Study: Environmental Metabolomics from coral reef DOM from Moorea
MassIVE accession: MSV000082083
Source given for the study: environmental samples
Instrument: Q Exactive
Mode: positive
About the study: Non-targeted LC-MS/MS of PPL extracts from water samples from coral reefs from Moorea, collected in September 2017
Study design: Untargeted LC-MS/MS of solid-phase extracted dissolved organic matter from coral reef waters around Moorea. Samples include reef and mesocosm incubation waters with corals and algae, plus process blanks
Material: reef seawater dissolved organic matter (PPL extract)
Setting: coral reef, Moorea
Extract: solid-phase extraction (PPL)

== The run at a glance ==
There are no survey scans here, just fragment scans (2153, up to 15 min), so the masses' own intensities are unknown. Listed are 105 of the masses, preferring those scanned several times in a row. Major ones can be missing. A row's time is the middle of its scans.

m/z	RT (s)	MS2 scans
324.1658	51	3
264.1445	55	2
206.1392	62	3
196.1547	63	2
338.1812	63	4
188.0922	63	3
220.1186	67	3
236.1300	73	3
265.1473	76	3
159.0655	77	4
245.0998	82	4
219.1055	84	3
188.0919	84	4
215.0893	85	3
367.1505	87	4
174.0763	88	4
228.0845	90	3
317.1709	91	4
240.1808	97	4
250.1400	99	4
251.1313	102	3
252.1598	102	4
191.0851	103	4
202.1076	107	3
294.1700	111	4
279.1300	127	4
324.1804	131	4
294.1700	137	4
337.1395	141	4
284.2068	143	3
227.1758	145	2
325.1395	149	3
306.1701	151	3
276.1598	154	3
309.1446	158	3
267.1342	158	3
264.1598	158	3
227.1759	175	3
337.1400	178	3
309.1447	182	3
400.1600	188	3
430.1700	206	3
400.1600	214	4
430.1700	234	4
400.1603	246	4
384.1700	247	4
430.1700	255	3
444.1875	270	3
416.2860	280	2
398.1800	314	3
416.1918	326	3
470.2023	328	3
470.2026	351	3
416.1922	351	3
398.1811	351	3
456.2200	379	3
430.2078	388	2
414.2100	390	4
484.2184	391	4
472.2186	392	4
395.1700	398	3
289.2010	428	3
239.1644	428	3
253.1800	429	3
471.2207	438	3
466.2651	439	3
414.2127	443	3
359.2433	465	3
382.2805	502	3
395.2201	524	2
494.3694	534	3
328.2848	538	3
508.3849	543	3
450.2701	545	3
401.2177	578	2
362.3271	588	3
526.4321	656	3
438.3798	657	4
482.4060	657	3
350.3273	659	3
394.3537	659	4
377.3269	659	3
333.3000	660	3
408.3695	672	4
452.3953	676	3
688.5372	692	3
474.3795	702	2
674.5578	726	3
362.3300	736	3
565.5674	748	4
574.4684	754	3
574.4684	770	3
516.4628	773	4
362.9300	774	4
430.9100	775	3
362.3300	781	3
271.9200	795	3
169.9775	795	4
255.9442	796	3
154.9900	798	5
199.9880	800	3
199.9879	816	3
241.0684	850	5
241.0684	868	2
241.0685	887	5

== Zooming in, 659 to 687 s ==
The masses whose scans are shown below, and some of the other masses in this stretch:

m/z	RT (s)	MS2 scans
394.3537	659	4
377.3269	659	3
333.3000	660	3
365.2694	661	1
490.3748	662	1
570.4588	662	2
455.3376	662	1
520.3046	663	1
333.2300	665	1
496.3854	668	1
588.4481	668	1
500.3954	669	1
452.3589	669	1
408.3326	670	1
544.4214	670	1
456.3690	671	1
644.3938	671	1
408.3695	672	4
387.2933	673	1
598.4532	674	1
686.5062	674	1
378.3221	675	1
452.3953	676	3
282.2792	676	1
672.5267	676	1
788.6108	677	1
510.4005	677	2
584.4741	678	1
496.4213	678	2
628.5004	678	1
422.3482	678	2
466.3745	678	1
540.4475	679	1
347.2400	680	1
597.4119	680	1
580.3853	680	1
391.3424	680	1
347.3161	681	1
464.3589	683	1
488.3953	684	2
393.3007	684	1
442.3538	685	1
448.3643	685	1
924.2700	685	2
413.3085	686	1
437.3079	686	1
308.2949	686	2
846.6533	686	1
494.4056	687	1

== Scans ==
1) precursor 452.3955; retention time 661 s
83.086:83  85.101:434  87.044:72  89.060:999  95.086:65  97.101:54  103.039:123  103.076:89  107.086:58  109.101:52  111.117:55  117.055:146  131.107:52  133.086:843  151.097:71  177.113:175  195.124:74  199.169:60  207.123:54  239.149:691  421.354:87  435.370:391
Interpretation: Likely CCCCCCCCCCCCCCOCCOCCOCCOCCOCCO or a close isomer (C24H50O6, [M+NH4]+).
Peaks: 83.086 C6H11+; 85.101 C6H13+; 87.044 C4H7O2+; 95.086 C7H11+; 97.101 C7H13+; 103.039 C4H7O3+; 103.076 C5H11O2+; 107.086 C8H11+; 109.101 C8H13+; 111.117 C8H15+; 117.055 C5H9O3+; 131.107 C7H15O2+; 151.097 C6H15O4+; 195.124 C8H19O5+; 199.169 C12H23O2+; 207.123 C9H19O5+; 239.149 C10H23O6+; 421.354 C23H49O6+ (loss of CH5N); 435.370 C24H51O6+ (loss of NH3)

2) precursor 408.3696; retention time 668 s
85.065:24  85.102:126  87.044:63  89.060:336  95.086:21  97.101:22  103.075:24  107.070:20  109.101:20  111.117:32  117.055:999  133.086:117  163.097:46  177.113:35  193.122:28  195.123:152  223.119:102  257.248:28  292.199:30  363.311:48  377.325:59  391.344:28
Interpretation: By mass alone: 133.086 C6H13O3+, 117.055 C5H9O3+, 89.060 C4H9O2+, 87.044 C4H7O2+, 85.102 C6H13+. Often a marker: 89.060 (polyethylene glycol unit); isomers are possible. No formula scored well. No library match.

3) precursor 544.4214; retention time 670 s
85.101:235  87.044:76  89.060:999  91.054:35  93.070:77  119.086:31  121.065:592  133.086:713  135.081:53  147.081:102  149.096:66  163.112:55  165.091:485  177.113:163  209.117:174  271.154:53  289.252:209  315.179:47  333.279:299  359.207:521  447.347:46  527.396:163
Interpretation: Ion C30H58NO7+, likely [M+NH4]+ of C30H54O7; structure open. Class: Benzene and substituted derivatives.
Peaks: 85.101 C6H13+; 87.044 C4H7O2+; 93.070 C7H9+; 121.065 C8H9O+; 135.081 C9H11O+; 147.081 C10H11O+; 149.096 C10H13O+; 163.112 C11H15O+; 165.091 C10H13O2+; 209.117 C12H17O3+; 271.154 C14H23O5+; 289.252 C20H33O+; 359.207 C18H31O7+ (loss of C12H27N); 447.347 C28H47O4+; 527.396 C30H55O7+ (loss of NH3)

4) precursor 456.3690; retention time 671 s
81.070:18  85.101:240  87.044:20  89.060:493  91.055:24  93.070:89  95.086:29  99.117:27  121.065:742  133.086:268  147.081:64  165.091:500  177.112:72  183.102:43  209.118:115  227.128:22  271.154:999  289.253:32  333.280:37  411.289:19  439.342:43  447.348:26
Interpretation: Ion C26H50NO5+, likely [M+NH4]+ of C26H46O5; structure open.
Peaks: 85.101 C6H13+; 93.070 C7H9+; 121.065 C8H9O+; 147.081 C10H11O+; 165.091 C10H13O2+; 183.102 C10H15O3+; 209.118 C12H17O3+; 271.154 C14H23O5+ (loss of C12H27N); 439.342 C26H47O5+ (loss of NH3)

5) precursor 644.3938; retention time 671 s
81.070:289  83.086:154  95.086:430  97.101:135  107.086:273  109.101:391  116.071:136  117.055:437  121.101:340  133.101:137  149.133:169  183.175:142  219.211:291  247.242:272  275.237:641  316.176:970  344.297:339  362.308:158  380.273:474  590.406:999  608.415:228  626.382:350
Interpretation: Likely siloxane background ion. A better scan would help confirm this.

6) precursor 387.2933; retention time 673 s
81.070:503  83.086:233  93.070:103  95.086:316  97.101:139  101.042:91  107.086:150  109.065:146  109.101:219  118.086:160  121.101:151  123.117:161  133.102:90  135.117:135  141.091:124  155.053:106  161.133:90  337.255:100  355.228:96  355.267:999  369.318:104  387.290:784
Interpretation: Precursor loses CH4O to 355.267. By mass alone: 161.133 C12H17+, 141.091 C8H13O2+, 135.117 C10H15+, 133.102 C10H13+, 123.117 C9H15+, 121.101 C9H13+, 118.086 C5H12NO2+, 109.101 C8H13+, 109.065 C7H9O+, 107.086 C8H11+, 97.101 C7H13+, 95.086 C7H11+, 93.070 C7H9+, 83.086 C6H11+, 81.070 C6H9+. No formula scored well. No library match.

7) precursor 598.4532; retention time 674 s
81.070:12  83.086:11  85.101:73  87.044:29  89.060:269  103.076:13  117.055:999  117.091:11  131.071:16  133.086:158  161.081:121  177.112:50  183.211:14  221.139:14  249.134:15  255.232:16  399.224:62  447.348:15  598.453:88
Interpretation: Tentatively CCCCCCCCCCCCCOCCOCCOCCOCCOCCOCCOCCOCC(=O)OC or a related isomer (C30H60O10, [M+NH4]+).
Peaks: 85.101 C6H13+; 89.060 C4H9O2+; 117.055 C5H9O3+; 133.086 C6H13O3+; 161.081 C7H13O4+; 177.112 C8H17O4+; 399.224 C17H35O10+ (loss of C13H29N); 598.453 precursor

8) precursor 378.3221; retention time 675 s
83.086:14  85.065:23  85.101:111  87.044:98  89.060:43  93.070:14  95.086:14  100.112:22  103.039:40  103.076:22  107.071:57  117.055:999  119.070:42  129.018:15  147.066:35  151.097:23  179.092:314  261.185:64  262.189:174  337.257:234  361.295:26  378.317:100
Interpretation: Tentatively methyl 2-[2-(2-tridecoxyethoxy)ethoxy]acetate, CCCCCCCCCCCCCOCCOCCOCC(=O)OC or a related isomer (C20H40O5, [M+NH4]+).
Peaks: 85.101 C6H13+; 87.044 C4H7O2+; 107.071 C4H11O3+; 117.055 C5H9O3+; 119.070 C5H11O3+; 179.092 C7H15O5+ (loss of C13H29N)

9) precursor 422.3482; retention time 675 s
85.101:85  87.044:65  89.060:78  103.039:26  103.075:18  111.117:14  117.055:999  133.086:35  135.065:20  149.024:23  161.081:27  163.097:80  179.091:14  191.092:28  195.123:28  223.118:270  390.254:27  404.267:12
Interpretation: Tentatively methyl 2-[2-[2-(2-tridecoxyethoxy)ethoxy]ethoxy]acetate, CCCCCCCCCCCCCOCCOCCOCCOCC(=O)OC or a related isomer (C22H44O6, [M+NH4]+). Class: Carboxylic acids and derivatives.
Peaks: 85.101 C6H13+; 87.044 C4H7O2+; 117.055 C5H9O3+; 163.097 C7H15O4+; 223.118 C9H19O6+ (loss of C13H29N)

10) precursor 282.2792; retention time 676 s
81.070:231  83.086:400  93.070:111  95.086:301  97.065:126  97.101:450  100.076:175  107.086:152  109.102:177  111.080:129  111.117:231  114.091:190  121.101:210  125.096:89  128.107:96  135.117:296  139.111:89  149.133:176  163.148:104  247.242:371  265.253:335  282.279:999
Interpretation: FA 18:1 amide, C18H35NO, [M+H]+ (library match).
Peaks: 81.070 C6H9+; 83.086 C6H11+ (loss of C12H25NO); 93.070 C7H9+; 95.086 C7H11+ (loss of C11H25NO); 97.065 C6H9O+ (loss of C12H27N); 97.101 C7H13+ (loss of C11H23NO); 100.076 C5H10NO+ (loss of C13H26); 107.086 C8H11+; 109.102 C8H13+ (loss of C10H23NO); 111.080 C7H11O+ (loss of C11H25N); 111.117 C8H15+ (loss of C10H21NO); 114.091 C6H12NO+ (loss of C12H24); 121.101 C9H13+; 125.096 C8H13O+ (loss of C10H23N); 128.107 C7H14NO+ (loss of C11H22); 135.117 C10H15+; 139.111 C9H15O+ (loss of C9H21N); 149.133 C11H17+; 247.242 C18H31+ (loss of H2O + NH3); 265.253 C18H33O+ (loss of NH3); 282.279 precursor

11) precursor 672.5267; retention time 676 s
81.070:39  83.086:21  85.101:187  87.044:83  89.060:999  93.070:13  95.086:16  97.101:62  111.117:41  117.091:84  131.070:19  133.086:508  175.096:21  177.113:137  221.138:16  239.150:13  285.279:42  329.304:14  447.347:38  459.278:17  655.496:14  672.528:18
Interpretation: Ion C34H74NO11+, likely [M+NH4]+ of C34H70O11; structure open.
Peaks: 85.101 C6H13+; 87.044 C4H7O2+; 89.060 C4H9O2+; 97.101 C7H13+; 111.117 C8H15+; 117.091 C6H13O2+; 133.086 C6H13O3+; 177.113 C8H17O4+; 285.279 C18H37O2+; 672.528 precursor
Possible structures for C34H70O11 [M+NH4]+ (probability): CCCCCCCCCCCCCCOCCOCCOCCOCCOCCOCCOCCOCCOCCOCCO 0.50; something else 0.50

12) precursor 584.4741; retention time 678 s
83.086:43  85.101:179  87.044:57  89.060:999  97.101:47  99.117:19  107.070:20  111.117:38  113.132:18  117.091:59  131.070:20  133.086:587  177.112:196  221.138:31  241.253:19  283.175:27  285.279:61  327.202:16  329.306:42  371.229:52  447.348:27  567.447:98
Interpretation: Tentatively CCCCCCCCCCCCCCOCCOCCOCCOCCOCCOCCOCCOCCO or a related isomer (C30H62O9, [M+NH4]+). Class: Organooxygen compounds.
Peaks: 83.086 C6H11+; 85.101 C6H13+; 87.044 C4H7O2+; 89.060 C4H9O2+; 97.101 C7H13+; 117.091 C6H13O2+; 133.086 C6H13O3+; 177.112 C8H17O4+; 285.279 C18H37O2+; 371.229 C16H35O9+; 567.447 C30H63O9+ (loss of NH3)

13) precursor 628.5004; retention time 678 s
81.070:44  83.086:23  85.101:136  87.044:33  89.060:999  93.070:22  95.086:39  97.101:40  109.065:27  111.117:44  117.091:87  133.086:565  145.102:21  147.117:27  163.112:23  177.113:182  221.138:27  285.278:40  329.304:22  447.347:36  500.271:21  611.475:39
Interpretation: Tentatively CCCCCCCCCCCCCCOCCOCCOCCOCCOCCOCCOCCOCCOCCO or a related isomer (C32H66O10, [M+NH4]+).
Peaks: 81.070 C6H9+; 85.101 C6H13+; 89.060 C4H9O2+; 111.117 C8H15+; 117.091 C6H13O2+; 133.086 C6H13O3+; 177.113 C8H17O4+

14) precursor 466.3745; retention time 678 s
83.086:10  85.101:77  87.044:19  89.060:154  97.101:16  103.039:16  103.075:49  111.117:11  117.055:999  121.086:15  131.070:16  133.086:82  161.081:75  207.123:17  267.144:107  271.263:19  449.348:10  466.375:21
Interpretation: Tentatively CCCCCCCCCCCCCOCCOCCOCCOCCOCC(=O)OC or a related isomer (C24H48O7, [M+NH4]+). Class: Carboxylic acids and derivatives.
Peaks: 85.101 C6H13+; 103.075 C5H11O2+; 117.055 C5H9O3+; 161.081 C7H13O4+; 267.144 C11H23O7+ (loss of C13H29N); 466.375 precursor

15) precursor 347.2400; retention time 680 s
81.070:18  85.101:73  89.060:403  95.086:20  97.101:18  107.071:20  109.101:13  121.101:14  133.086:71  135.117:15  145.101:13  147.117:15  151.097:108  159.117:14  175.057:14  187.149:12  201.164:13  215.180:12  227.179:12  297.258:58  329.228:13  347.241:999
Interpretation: By mass alone: 151.097 C6H15O4+, 133.086 C6H13O3+, 95.086 C7H11+, 89.060 C4H9O2+, 85.101 C6H13+. Often a marker: 133.086 (polyethylene glycol unit), 89.060 (polyethylene glycol unit); isomers are possible. No formula scored well. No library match.

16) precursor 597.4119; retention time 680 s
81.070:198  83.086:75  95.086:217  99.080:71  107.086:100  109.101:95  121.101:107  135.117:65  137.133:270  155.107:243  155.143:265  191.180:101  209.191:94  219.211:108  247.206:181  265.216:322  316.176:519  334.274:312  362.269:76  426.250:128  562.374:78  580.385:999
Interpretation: Ion C32H57N2O8+, likely [M+NH4]+ of C32H53NO8; structure open.
Peaks: 81.070 C6H9+; 83.086 C6H11+; 95.086 C7H11+; 99.080 C6H11O+; 107.086 C8H11+; 109.101 C8H13+; 121.101 C9H13+; 135.117 C10H15+; 137.133 C10H17+; 155.107 C9H15O2+; 155.143 C10H19O+; 191.180 C14H23+; 209.191 C14H25O+; 219.211 C16H27+; 247.206 C17H27O+; 265.216 C17H29O2+; 316.176 C15H26NO6+; 334.274 C21H36NO2+; 362.269 C22H36NO3+; 426.250 C22H36NO7+ (loss of C10H21NO); 562.374 C32H52NO7+ (loss of H2O + NH3); 580.385 C32H54NO8+ (loss of NH3)

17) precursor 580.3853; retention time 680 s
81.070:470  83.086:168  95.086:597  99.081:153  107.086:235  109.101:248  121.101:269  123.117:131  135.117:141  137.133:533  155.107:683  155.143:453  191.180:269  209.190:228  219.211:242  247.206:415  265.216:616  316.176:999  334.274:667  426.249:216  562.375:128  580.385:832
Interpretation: Comes out with scan 16, and together they fit one molecule, C32H53NO8, as [M+NH4]+ there and [M+H]+ here. The ion is then C32H54NO8+.
Peaks: 81.070 C6H9+; 83.086 C6H11+; 95.086 C7H11+; 99.081 C6H11O+; 107.086 C8H11+; 109.101 C8H13+; 121.101 C9H13+; 123.117 C9H15+; 135.117 C10H15+; 137.133 C10H17+; 155.107 C9H15O2+; 155.143 C10H19O+; 191.180 C14H23+; 209.190 C14H25O+; 219.211 C16H27+; 247.206 C17H27O+; 265.216 C17H29O2+; 316.176 C15H26NO6+; 334.274 C21H36NO2+; 426.249 C22H36NO7+ (loss of C10H18O); 562.375 C32H52NO7+ (loss of H2O); 580.385 precursor

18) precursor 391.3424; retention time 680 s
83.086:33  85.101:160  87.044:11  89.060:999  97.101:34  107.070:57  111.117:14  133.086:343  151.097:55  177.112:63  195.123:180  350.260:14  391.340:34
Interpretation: The ion is C22H47O5+. Class: Organooxygen compounds.
Peaks: 85.101 C6H13+; 107.070 C4H11O3+; 151.097 C6H15O4+; 195.123 C8H19O5+ (loss of C14H28); 391.340 precursor

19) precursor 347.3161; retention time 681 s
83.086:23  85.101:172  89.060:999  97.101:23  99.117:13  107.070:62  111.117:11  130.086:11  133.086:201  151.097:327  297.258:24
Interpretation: Likely 2-[2-(2-tetradecoxyethoxy)ethoxy]ethanol, CCCCCCCCCCCCCCOCCOCCOCCO or a close isomer (C20H42O4, [M+H]+). Class: Organooxygen compounds.
Peaks: 85.101 C6H13+; 107.070 C4H11O3+; 151.097 C6H15O4+ (loss of C14H28)

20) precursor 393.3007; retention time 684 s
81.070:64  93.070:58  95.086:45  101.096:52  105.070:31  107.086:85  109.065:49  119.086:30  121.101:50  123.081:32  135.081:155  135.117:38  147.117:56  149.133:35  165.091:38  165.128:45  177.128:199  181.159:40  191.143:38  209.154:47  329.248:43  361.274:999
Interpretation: The ion is C24H41O4+.
Peaks: 81.070 C6H9+; 93.070 C7H9+; 95.086 C7H11+; 101.096 C6H13O+; 107.086 C8H11+; 109.065 C7H9O+; 121.101 C9H13+; 135.081 C9H11O+; 147.117 C11H15+; 165.128 C11H17O+; 177.128 C12H17O+; 209.154 C13H21O2+ (loss of C11H20O2); 329.248 C22H33O2+; 361.274 C23H37O3+ (loss of CH4O)

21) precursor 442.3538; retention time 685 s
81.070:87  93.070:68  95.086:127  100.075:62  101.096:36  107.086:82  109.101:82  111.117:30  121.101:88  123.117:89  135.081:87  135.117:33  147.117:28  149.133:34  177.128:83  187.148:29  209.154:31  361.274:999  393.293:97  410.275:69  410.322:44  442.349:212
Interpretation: Ion C25H48NO5+, likely [M+NH4]+ of C25H44O5; structure open.
Peaks: 81.070 C6H9+; 93.070 C7H9+; 95.086 C7H11+; 107.086 C8H11+; 109.101 C8H13+; 121.101 C9H13+; 123.117 C9H15+; 135.081 C9H11O+; 177.128 C12H17O+; 361.274 C23H37O3+; 442.349 precursor

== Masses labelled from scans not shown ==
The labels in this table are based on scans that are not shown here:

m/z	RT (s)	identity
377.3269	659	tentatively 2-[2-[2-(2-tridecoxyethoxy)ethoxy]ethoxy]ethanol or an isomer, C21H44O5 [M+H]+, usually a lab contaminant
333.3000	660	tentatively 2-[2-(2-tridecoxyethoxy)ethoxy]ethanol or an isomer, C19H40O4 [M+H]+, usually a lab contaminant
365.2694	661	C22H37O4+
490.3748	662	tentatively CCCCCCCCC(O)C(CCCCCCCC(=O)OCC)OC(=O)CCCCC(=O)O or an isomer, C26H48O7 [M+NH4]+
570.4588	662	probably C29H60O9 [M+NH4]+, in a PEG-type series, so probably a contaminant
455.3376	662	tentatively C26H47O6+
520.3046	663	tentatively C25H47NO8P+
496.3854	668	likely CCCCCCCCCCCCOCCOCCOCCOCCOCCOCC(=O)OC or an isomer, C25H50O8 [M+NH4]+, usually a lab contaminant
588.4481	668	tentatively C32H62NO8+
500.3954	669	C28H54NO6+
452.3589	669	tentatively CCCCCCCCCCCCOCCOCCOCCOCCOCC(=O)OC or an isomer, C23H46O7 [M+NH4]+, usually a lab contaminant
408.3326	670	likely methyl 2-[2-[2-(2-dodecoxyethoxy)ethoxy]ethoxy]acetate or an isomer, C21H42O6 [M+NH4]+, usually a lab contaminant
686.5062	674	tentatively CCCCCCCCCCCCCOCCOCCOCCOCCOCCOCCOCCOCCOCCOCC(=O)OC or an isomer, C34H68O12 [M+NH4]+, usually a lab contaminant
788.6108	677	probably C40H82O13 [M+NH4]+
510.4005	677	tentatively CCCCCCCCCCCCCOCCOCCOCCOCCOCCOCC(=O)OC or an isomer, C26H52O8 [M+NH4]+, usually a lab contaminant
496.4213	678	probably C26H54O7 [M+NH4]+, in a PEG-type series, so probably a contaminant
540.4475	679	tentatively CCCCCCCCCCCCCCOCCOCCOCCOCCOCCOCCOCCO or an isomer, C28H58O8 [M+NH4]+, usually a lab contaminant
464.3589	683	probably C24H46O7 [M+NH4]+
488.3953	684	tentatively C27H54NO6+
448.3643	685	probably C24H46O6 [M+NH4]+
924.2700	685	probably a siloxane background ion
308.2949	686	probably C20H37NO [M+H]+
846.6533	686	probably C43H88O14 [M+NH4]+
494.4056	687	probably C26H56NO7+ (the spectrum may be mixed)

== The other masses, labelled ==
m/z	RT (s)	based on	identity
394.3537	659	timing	probably [M+NH4]+ of the molecule that gives 377.3269 (C21H44O5), usually a lab contaminant
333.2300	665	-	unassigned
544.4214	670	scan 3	probably C30H54O7 [M+NH4]+
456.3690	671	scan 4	probably C26H46O5 [M+NH4]+
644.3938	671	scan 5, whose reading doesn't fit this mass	unassigned
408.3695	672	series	likely a PEG-type polymer or detergent, in a series 44.026 Da apart in neutral mass
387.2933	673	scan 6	unassigned
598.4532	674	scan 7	tentatively CCCCCCCCCCCCCOCCOCCOCCOCCOCCOCCOCCOCC(=O)OC or an isomer, C30H60O10 [M+NH4]+, usually a lab contaminant
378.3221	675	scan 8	tentatively methyl 2-[2-(2-tridecoxyethoxy)ethoxy]acetate or an isomer, C20H40O5 [M+NH4]+, usually a lab contaminant
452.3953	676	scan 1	likely CCCCCCCCCCCCCCOCCOCCOCCOCCOCCO or an isomer, C24H50O6 [M+NH4]+, usually a lab contaminant
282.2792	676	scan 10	putatively FA 18:1 amide, C18H35NO [M+H]+, usually a lab contaminant
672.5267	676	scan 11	probably C34H70O11 [M+NH4]+, in a PEG-type series, so probably a contaminant
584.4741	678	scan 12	tentatively CCCCCCCCCCCCCCOCCOCCOCCOCCOCCOCCOCCOCCO or an isomer, C30H62O9 [M+NH4]+, usually a lab contaminant
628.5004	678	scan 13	tentatively CCCCCCCCCCCCCCOCCOCCOCCOCCOCCOCCOCCOCCOCCO or an isomer, C32H66O10 [M+NH4]+, usually a lab contaminant
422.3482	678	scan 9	tentatively methyl 2-[2-[2-(2-tridecoxyethoxy)ethoxy]ethoxy]acetate or an isomer, C22H44O6 [M+NH4]+, usually a lab contaminant
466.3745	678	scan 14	tentatively CCCCCCCCCCCCCOCCOCCOCCOCCOCC(=O)OC or an isomer, C24H48O7 [M+NH4]+, usually a lab contaminant
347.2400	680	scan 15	unassigned
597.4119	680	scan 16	probably C32H53NO8 [M+NH4]+
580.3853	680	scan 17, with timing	probably [M+H]+ of the molecule that gives 597.4119 (C32H53NO8)
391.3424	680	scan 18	C22H47O5+
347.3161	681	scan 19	likely 2-[2-(2-tetradecoxyethoxy)ethoxy]ethanol or an isomer, C20H42O4 [M+H]+, usually a lab contaminant
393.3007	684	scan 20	C24H41O4+
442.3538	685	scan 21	probably C25H44O5 [M+NH4]+
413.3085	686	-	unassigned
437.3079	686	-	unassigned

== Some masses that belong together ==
- At 659 s, 2 masses probably come from one molecule, tentatively 2-[2-[2-(2-tridecoxyethoxy)ethoxy]ethoxy]ethanol or an isomer (C21H44O5), usually a lab contaminant: 377.3269 [M+H]+ and 394.3537 [M+NH4]+.
- At 680 s, 2 masses probably come from one molecule, C32H53NO8: 597.4119 [M+NH4]+ and 580.3853 [M+H]+.